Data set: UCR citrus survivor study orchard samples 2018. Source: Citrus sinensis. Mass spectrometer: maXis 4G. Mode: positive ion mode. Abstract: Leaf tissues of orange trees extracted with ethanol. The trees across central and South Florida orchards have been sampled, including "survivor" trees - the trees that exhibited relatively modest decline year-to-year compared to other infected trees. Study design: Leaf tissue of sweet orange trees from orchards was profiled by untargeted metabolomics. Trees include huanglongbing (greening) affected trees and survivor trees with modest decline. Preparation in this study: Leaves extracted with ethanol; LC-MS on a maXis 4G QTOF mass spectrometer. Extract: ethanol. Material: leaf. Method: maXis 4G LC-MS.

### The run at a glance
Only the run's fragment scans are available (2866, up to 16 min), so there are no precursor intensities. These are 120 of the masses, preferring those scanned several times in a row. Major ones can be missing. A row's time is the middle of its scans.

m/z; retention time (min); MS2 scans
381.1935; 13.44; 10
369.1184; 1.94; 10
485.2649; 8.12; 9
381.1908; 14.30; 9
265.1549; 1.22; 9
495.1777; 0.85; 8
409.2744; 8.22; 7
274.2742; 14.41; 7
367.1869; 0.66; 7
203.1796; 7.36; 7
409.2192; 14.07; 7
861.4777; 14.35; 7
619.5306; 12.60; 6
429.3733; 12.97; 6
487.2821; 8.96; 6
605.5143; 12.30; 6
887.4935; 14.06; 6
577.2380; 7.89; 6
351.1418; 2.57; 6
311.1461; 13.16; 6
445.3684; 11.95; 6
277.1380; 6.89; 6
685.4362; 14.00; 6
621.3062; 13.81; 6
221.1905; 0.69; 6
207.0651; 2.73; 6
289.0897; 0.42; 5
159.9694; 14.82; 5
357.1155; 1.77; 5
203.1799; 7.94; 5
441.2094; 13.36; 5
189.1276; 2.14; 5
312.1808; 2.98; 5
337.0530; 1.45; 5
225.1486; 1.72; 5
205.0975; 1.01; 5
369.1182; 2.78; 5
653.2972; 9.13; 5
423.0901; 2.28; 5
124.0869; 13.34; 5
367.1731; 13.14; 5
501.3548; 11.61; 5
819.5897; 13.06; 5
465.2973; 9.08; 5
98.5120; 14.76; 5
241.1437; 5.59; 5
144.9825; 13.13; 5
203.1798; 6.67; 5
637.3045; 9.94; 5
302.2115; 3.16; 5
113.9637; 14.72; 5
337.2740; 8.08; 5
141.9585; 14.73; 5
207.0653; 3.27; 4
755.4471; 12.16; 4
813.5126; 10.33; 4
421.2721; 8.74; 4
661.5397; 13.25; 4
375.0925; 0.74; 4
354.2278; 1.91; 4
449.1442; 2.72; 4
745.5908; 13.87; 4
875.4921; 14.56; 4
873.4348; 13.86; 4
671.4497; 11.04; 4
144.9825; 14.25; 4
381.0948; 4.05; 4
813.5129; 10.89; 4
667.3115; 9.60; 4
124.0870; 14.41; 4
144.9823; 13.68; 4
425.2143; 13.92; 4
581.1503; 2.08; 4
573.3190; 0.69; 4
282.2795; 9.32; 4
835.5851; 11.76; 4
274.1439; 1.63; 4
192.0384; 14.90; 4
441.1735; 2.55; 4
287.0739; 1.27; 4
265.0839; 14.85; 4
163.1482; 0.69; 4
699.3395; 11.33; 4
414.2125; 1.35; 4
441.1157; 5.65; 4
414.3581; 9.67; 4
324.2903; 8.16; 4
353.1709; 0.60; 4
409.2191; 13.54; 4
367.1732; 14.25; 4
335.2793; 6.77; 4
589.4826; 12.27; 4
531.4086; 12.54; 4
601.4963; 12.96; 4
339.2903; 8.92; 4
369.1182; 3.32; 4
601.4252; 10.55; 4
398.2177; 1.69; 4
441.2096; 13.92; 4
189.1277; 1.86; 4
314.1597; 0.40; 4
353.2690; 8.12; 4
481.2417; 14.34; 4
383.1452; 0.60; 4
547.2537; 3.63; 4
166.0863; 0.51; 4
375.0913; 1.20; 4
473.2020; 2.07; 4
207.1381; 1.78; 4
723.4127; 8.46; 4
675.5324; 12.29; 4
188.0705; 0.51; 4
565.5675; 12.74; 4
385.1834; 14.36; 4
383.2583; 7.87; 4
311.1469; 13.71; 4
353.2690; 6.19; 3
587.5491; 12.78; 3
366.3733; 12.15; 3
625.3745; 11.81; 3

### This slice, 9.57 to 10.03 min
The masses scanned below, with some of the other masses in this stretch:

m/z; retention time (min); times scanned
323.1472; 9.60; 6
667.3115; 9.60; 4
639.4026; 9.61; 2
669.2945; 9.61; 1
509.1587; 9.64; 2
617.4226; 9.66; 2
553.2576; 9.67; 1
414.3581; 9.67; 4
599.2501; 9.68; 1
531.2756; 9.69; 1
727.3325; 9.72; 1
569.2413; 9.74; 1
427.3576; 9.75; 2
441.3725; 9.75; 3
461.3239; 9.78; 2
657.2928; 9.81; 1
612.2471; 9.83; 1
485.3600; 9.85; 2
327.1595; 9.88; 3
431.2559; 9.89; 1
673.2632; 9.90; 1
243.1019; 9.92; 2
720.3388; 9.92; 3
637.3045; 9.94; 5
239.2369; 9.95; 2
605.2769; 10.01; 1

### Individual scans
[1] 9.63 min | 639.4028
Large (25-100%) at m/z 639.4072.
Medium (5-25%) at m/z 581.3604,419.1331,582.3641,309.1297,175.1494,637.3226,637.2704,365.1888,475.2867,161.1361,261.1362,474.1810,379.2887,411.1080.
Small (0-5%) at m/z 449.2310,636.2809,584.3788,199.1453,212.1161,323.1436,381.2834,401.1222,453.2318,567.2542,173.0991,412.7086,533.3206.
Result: No formula scored well. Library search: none.

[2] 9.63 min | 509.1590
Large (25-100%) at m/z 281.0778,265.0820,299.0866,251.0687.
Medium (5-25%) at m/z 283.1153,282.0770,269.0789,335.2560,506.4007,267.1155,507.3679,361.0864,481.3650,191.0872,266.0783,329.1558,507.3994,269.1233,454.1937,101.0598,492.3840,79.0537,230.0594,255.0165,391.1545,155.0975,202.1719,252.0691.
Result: Tentative composition C29H26NaO7+. A better scan would help confirm this.

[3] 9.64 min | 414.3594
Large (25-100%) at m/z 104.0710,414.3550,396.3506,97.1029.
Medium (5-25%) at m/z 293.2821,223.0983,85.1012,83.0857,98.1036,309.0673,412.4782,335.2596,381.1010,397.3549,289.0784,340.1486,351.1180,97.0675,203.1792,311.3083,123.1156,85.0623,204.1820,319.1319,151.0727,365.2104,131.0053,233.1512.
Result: The ion is C24H48NO4+. A better scan would help confirm this.
Peaks:
414.3550 C24H48NO4+ (precursor)
203.1792 C15H23+
104.0710 C4H10NO2+
85.1012 C6H13+
83.0857 C6H11+

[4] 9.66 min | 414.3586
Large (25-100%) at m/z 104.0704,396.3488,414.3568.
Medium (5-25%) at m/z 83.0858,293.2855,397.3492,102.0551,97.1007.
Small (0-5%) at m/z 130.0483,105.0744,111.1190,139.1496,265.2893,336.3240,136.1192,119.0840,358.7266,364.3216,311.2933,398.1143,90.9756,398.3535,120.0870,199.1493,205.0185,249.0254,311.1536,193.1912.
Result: Tentative composition C24H48NO4+. A better scan would help confirm this.
Peaks:
414.3568 C24H48NO4+ (precursor)
265.2893 C19H37+ (loss of C5H11NO4)
104.0704 C4H10NO2+
102.0551 C4H8NO2+
97.1007 C7H13+
83.0858 C6H11+

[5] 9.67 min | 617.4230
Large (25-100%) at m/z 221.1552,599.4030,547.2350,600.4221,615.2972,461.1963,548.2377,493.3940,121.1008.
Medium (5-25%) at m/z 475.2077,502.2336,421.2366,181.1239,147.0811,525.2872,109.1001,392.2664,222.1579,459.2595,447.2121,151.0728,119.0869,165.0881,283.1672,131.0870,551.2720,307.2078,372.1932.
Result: Tentative composition C40H57O5+. A better scan would help confirm this. Much of the strong signal is not assigned to this ion.

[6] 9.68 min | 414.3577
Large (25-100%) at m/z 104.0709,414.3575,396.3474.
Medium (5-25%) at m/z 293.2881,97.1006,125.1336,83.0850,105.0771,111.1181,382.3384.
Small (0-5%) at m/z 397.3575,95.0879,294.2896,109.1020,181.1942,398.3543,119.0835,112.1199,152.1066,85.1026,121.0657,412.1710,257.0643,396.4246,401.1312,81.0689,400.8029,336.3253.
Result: Tentative composition C24H48NO4+. A better scan would help confirm this.
Peaks:
414.3575 C24H48NO4+ (precursor)
396.3474 C24H46NO3+ (loss of H2O)
104.0709 C4H10NO2+
97.1006 C7H13+
83.0850 C6H11+

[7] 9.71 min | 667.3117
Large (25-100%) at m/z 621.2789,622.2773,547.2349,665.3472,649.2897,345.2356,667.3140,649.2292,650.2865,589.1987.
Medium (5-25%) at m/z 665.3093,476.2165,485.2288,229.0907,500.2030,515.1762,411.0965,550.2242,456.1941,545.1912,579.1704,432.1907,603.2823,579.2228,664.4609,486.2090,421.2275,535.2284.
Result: Tentative composition C38H43N4O7+. A better scan would help confirm this.

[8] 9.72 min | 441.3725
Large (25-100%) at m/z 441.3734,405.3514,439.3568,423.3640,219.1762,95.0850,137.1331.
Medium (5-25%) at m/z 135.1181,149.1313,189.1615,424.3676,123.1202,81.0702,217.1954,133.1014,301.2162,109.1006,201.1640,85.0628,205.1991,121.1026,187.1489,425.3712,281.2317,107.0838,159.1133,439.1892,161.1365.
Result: The ion is C30H49O2+. A better scan would help confirm this.

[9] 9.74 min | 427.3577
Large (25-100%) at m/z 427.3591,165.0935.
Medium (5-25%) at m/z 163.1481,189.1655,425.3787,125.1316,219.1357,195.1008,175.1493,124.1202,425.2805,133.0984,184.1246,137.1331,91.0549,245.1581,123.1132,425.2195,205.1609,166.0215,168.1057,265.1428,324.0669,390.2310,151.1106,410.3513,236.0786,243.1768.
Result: Tentative composition C29H47O2+.

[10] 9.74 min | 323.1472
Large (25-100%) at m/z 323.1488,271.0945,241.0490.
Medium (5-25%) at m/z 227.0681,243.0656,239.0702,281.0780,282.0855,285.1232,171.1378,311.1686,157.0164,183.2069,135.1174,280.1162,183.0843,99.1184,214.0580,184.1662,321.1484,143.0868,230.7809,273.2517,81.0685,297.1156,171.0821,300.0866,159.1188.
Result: Small ions: 171.1378 C10H19O2+, 135.1174 C10H15+. No formula scored well. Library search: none.

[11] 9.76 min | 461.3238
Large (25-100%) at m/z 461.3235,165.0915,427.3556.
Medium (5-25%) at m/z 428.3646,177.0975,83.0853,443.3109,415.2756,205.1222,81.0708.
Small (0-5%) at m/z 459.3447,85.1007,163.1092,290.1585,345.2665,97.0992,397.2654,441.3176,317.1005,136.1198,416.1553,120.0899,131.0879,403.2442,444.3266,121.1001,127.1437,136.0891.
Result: Small ions: 165.0915 C10H13O2+, 85.1007 C6H13+, 83.0853 C6H11+. No formula scored well. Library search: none.

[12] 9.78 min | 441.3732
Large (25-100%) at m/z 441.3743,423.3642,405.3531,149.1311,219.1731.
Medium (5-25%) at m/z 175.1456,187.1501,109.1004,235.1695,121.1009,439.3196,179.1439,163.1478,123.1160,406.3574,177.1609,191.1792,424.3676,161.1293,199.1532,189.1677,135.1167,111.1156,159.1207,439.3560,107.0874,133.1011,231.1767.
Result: The ion is C30H49O2+.

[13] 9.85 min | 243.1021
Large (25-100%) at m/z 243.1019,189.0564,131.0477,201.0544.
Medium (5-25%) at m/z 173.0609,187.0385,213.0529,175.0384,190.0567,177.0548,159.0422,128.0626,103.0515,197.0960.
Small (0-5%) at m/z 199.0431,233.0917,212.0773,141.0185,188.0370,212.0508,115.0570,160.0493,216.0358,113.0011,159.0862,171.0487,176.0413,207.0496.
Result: The ion is C15H15O3+. A better scan would help confirm this.

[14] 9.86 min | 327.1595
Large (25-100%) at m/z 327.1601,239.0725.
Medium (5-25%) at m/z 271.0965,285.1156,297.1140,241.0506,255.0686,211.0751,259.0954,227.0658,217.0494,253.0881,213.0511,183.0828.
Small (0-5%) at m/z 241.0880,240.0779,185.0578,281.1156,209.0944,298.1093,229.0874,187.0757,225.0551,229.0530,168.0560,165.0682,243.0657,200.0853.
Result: The ion is C20H23O4+. A better scan would help confirm this.

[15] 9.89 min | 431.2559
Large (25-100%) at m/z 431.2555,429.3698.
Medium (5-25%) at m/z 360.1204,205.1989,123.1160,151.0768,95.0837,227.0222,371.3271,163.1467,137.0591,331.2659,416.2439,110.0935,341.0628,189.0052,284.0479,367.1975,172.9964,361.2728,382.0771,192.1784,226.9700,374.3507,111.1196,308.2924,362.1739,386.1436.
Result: Small ions: 123.1160 C9H15+. No formula scored well. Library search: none.

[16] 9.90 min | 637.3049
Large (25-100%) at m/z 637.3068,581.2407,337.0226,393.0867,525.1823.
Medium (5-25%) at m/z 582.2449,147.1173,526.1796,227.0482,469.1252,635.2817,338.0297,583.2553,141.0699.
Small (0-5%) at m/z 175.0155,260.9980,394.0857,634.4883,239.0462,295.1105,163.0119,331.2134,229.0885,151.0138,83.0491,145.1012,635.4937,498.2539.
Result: Tentative composition C33H51O8P2+.
Peaks:
637.3068 C33H51O8P2+ (precursor)
583.2553 C29H45O8P2+ (loss of C4H6)
581.2407 C29H43O8P2+ (loss of C4H8)
393.0867 C15H23O8P2+
337.0226 C11H15O8P2+
239.0462 C11H12O4P+
175.0155 C6H8O4P+
147.1173 C11H15+
141.0699 C11H9+

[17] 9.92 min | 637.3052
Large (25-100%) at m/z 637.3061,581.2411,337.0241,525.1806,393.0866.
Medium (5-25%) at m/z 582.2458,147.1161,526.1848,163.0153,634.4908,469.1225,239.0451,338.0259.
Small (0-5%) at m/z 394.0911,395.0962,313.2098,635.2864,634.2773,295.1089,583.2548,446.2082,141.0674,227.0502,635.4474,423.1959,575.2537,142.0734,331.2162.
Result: Tentative composition C33H51O8P2+.
Peaks:
637.3061 C33H51O8P2+ (precursor)
581.2411 C29H43O8P2+ (loss of C4H8)
525.1806 C25H35O8P2+ (loss of C8H16)
393.0866 C15H23O8P2+
295.1089 C15H20O4P+
239.0451 C4H17O7P2+
163.0153 C5H8O4P+
147.1161 C11H15+
141.0674 C4H14O3P+

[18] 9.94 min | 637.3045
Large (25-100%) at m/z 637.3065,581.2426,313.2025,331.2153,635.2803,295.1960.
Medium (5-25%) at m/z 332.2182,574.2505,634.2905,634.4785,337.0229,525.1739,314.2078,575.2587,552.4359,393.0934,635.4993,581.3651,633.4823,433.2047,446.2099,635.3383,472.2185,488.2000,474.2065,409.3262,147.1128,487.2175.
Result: Neutral losses: C4H8 to 581.2426. Small ions: 147.1128 C6H15N2O2+. No formula scored well. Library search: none.

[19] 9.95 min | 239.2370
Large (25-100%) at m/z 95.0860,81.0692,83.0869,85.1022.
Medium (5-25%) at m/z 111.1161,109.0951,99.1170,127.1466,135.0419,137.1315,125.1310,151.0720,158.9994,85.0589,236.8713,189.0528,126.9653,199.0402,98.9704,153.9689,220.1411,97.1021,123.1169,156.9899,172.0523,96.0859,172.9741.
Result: Ion C16H31O+, likely [M+H]+ of C16H30O; structure open.
Peaks:
137.1315 C10H17+ (loss of C6H14O)
123.1169 C9H15+ (loss of C7H16O)
111.1161 C8H15+ (loss of C8H16O)
99.1170 C7H15+ (loss of C9H16O)
95.0860 C7H11+ (loss of C9H20O)
81.0692 C6H9+ (loss of C10H22O)

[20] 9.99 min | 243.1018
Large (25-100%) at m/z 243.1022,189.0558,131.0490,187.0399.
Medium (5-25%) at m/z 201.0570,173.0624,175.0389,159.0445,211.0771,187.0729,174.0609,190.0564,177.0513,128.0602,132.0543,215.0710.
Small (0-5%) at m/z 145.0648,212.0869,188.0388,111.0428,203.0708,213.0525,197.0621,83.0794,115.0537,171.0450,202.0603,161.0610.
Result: The ion is C15H15O3+. A better scan would help confirm this.

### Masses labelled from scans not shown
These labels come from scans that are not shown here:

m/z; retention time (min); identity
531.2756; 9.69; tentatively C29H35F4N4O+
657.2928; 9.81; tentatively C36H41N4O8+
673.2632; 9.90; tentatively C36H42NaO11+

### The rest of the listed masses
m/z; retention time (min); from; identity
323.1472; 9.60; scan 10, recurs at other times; unlabelled (perhaps background, or a peak's tail)
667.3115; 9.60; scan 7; tentatively C38H43N4O7+
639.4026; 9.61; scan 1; unlabelled
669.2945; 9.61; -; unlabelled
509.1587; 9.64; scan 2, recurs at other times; tentatively C29H26NaO7+ (perhaps background, or a peak's tail)
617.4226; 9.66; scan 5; tentatively C40H57O5+ (the spectrum may be mixed)
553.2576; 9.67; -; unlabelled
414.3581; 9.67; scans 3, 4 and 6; probably C24H48NO4+
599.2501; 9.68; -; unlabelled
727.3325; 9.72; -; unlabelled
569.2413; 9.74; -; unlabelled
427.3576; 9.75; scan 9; tentatively C29H47O2+
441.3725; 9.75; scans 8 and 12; probably C30H49O2+
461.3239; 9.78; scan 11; unlabelled
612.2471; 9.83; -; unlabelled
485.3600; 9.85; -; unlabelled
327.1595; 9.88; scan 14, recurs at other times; probably C20H23O4+ (perhaps background, or a peak's tail)
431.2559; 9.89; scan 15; unlabelled
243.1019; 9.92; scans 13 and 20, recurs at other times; probably C15H15O3+ (perhaps background, or a peak's tail)
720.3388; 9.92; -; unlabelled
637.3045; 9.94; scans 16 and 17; tentatively C33H51O8P2+
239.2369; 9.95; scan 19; probably C16H30O [M+H]+
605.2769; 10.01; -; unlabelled